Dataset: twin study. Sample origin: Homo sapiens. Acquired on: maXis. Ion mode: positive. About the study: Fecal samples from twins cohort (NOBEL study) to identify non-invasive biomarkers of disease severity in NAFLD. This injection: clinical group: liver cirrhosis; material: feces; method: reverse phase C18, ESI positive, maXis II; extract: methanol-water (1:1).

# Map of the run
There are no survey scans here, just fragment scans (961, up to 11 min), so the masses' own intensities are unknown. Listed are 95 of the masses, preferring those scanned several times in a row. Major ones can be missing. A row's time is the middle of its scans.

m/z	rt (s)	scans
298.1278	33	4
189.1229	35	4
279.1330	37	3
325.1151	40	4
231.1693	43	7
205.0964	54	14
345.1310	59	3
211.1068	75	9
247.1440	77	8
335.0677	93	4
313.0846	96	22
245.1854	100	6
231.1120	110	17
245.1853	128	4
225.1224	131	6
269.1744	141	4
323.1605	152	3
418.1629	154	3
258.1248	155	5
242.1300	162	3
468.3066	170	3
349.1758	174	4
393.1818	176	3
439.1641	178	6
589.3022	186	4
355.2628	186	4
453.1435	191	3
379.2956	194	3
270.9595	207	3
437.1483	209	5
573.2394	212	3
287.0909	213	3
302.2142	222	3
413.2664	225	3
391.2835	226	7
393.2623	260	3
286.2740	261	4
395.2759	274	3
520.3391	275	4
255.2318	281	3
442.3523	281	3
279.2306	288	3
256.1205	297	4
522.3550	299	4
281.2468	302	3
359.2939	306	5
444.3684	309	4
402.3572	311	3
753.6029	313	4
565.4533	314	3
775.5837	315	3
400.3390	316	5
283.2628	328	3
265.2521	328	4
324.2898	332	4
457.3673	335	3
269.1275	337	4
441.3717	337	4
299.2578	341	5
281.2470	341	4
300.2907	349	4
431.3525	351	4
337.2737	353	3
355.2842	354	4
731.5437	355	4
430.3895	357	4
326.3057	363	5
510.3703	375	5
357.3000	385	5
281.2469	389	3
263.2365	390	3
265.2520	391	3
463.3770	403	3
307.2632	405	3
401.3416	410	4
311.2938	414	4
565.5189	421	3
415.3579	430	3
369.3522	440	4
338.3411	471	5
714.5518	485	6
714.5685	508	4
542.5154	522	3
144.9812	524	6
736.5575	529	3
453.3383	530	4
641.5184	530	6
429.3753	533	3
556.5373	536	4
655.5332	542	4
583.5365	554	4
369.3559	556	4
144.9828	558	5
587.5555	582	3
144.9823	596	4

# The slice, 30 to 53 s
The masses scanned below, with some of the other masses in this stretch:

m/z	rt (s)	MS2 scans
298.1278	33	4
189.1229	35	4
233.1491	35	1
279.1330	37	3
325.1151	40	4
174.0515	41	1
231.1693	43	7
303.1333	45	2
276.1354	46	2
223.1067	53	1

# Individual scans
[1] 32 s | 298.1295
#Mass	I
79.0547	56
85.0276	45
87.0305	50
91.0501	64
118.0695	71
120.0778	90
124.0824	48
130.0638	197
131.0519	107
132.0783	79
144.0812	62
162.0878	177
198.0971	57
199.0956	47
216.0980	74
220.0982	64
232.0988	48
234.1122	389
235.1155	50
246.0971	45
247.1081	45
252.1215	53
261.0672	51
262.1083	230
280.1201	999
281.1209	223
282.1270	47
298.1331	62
Losses from the precursor: 2 H2O to 262.1083, CH2O2 + H2O to 234.1122. Low-mass fragments fit 130.0638 C9H8N+. Commonly read as 130.0638 (indole methylene), though other structures fit. No formula scored well. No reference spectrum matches.

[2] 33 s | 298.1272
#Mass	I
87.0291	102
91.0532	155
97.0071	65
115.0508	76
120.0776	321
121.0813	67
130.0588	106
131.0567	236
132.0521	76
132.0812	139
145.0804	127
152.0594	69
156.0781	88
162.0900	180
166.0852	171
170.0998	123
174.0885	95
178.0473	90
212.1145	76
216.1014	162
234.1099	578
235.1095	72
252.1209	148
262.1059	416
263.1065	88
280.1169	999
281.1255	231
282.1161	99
Likely formula C14H19NO6 ([M+H]+, ion C14H20NO6+). Confidence 0.92. Class: Carboxylic acids and derivatives.
Ranked candidates for C14H19NO6 [M+H]+:
- O=C(O)C(Cc1ccccc1)NCC1(O)OCC(O)C1O: 24%
- O=C(O)C(Cc1ccccc1)NCC(=O)C(O)C(O)CO: 19%
- none of these: 57%
Peak formulas, by exact mass:
- 91.0532 C7H7+
- 162.0900 C10H12NO+ (loss of C4H8O5)
- 166.0852 C9H12NO2+ (loss of C5H8O4)
- 216.1014 C13H14NO2+
- 252.1209 C13H18NO4+ (loss of CH2O2)
- 262.1059 C14H16NO4+ (loss of 2 H2O)
- 280.1169 C14H18NO5+ (loss of H2O)

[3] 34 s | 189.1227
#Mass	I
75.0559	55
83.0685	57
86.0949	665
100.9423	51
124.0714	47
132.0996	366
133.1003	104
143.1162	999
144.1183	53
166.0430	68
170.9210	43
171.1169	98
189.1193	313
Likely Gly-Leu, CC(C)CC(NC(=O)CN)C(=O)O or a close isomer (C8H16N2O3, [M+H]+). Confidence 0.73. Class: Carboxylic acids and derivatives. This scan alone may not settle the call.
Peak formulas, by exact mass:
- 86.0949 C5H12N+ (loss of C3H5NO3)
- 143.1162 C7H15N2O+ (loss of CH2O2)

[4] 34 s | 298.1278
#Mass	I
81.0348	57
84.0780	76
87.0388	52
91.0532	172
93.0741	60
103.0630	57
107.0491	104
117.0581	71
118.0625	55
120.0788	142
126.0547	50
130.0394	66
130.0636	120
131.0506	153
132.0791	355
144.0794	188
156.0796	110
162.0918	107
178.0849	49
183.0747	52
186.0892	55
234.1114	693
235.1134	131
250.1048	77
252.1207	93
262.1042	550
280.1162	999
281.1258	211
Likely formula C14H19NO6 ([M+H]+, ion C14H20NO6+). Confidence 0.92. Class: Carboxylic acids and derivatives. This scan alone may not settle the call.
Ranked candidates for C14H19NO6 [M+H]+:
- O=C(O)C(Cc1ccccc1)NCC1(O)OCC(O)C1O: 20%
- O=C(O)C(Cc1ccccc1)NCC(=O)C(O)C(O)CO: 9%
- none of these: 71%
Peak formulas, by exact mass:
- 91.0532 C7H7+
- 107.0491 C7H7O+ (loss of C7H13NO5)
- 126.0547 C6H8NO2+ (loss of C8H12O4)
- 130.0636 C9H8N+ (loss of C5H12O6)
- 132.0791 C9H10N+ (loss of C5H10O6)
- 144.0794 C10H10N+ (loss of C4H10O6)
- 156.0796 C11H10N+
- 178.0849 C10H12NO2+ (loss of C4H8O4)
- 186.0892 C12H12NO+
- 234.1114 C13H16NO3+ (loss of CH2O2 + H2O)
- 250.1048 C13H16NO4+ (loss of CH4O2)
- 252.1207 C13H18NO4+ (loss of CH2O2)
- 280.1162 C14H18NO5+ (loss of H2O)

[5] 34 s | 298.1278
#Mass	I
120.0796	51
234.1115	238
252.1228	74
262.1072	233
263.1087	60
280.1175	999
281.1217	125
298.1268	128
Likely formula C14H19NO6 ([M+H]+, ion C14H20NO6+).

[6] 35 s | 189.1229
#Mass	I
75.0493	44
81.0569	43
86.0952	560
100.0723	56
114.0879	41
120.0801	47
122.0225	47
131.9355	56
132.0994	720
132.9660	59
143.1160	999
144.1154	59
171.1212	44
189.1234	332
Likely formula C8H16N2O3 ([M+H]+, ion C8H17N2O3+). Confidence 0.93. Class: Carboxylic acids and derivatives. This scan alone may not settle the call.
Ranked candidates for C8H16N2O3 [M+H]+:
- Gly-Ile, CCC(C)C(NC(=O)CN)C(=O)O: 15%
- none of these: 85%
Peak formulas, by exact mass:
- 86.0952 C5H12N+ (loss of C3H5NO3)
- 143.1160 C7H15N2O+ (loss of CH2O2)
- 189.1234 precursor

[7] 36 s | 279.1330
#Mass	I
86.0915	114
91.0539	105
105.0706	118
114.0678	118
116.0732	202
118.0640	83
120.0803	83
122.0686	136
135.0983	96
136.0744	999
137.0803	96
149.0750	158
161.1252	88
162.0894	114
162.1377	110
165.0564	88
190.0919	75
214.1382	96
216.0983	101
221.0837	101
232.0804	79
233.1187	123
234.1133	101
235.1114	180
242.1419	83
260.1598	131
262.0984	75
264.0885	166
Likely formula C14H18N2O4 ([M+H]+, ion C14H19N2O4+).

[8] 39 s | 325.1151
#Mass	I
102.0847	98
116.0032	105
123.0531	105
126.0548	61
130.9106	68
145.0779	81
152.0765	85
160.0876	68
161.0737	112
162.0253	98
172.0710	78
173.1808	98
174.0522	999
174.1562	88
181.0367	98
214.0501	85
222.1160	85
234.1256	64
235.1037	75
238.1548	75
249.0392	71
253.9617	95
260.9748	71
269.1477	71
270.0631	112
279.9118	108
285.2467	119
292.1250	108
Best ion formula, uncertain: C16H18N2NaO4+. Confidence 0.52.
Peak formulas, by exact mass:
- 123.0531 C4H8N2NaO+
- 126.0548 C6H8NO2+ (loss of C10H10NNaO2)
- 174.0522 C8H9NNaO2+ (loss of C8H9NO2)
- 181.0367 C9H6N2NaO+ (loss of C7H12O3)

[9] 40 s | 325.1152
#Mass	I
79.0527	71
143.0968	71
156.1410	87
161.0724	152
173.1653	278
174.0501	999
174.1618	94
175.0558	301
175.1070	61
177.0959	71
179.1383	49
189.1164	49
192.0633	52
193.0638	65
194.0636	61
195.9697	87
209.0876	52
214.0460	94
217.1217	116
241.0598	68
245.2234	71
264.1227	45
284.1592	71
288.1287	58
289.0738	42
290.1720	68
Best ion formula, uncertain: C16H18N2NaO4+. This ion alone may not settle the call. Some main peaks are unassigned, so the spectrum may be mixed.

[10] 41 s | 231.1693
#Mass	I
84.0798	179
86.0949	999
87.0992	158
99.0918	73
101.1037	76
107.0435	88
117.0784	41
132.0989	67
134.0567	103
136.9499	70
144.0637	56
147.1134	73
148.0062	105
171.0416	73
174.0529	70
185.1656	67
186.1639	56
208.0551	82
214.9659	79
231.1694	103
Likely formula C11H22N2O3 ([M+H]+, ion C11H23N2O3+). Some main peaks are unassigned, so the spectrum may be mixed.

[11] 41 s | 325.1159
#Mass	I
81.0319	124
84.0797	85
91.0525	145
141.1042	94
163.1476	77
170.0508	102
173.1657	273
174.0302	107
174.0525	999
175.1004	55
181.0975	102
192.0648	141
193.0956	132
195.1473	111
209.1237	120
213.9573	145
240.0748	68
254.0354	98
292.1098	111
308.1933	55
Low-mass fragments fit 84.0797 C5H10N+. No formula scored well. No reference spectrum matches.

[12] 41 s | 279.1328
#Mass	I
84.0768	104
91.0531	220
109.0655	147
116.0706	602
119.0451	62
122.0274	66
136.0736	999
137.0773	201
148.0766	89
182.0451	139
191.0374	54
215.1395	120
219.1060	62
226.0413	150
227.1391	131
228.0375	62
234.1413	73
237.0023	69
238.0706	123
Best ion formula, uncertain: C14H19N2O4+.

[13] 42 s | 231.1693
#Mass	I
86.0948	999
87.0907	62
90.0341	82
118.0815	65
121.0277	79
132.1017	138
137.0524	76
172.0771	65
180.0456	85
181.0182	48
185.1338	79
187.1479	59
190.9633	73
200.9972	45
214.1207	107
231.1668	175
Composition C11H23N2O3+; not identified further. This scan alone may not settle the call. Some main peaks are unassigned, so the spectrum may be mixed.

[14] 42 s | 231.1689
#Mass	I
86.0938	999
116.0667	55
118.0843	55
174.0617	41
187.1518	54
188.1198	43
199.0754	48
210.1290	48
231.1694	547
Likely formula C11H22N2O3 ([M+H]+, ion C11H23N2O3+). Some main peaks are unassigned, so the spectrum may be mixed.

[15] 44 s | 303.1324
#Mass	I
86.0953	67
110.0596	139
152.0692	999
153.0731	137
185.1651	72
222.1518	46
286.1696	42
Possibly a dimer of the ion at 152.0692. Low-mass fragments fit 110.0596 C6H8NO+, 86.0953 C5H12N+. Candidate ion formulas, none certain: C16H19N2O4+, score 0.44. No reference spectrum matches.

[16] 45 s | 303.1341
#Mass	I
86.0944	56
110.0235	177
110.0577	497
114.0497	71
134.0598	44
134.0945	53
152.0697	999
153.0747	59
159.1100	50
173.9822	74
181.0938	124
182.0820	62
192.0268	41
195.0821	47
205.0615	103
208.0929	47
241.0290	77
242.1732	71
Possibly a dimer of the ion at 152.0697. Low-mass fragments fit 152.0697 C8H10NO2+, 110.0235 C5H4NO2+. No formula scored well. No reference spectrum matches.

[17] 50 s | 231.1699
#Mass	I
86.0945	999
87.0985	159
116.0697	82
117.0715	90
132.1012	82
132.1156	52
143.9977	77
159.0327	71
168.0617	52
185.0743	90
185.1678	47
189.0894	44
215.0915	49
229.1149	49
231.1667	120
Composition C11H23N2O3+; not identified further. This scan alone may not settle the call. Some main peaks are unassigned, so the spectrum may be mixed.

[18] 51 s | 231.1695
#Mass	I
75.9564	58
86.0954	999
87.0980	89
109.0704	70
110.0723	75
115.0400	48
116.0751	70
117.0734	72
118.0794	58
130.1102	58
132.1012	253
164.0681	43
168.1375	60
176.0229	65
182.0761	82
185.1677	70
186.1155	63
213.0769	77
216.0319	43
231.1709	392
Likely formula C11H22N2O3 ([M+H]+, ion C11H23N2O3+). Confidence 0.92. Class: Carboxylic acids and derivatives. This scan alone may not settle the call.
Peak formulas, by exact mass:
- 86.0954 C5H12N+ (loss of C6H11NO3)
- 132.1012 C6H14NO2+ (loss of C5H9NO)
- 168.1375 C10H18NO+ (loss of CH5NO2)
- 231.1709 precursor

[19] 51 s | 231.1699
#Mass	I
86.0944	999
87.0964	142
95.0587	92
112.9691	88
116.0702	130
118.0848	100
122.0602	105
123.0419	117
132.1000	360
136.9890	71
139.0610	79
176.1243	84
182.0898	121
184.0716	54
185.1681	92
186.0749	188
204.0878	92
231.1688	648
Likely formula C11H22N2O3 ([M+H]+, ion C11H23N2O3+). Some main peaks are unassigned, so the spectrum may be mixed.

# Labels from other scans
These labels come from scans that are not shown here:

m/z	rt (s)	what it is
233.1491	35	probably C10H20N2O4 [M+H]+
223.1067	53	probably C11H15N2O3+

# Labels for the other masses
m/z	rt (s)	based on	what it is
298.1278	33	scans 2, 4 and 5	probably C14H19NO6 [M+H]+
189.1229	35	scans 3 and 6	likely Gly-Leu or an isomer, C8H16N2O3 [M+H]+
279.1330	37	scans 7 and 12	probably C14H18N2O4 [M+H]+
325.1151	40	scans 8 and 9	tentatively C16H18N2NaO4+
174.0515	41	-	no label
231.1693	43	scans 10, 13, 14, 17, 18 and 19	probably C11H22N2O3 [M+H]+ (the spectrum may be mixed)
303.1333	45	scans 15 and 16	no label
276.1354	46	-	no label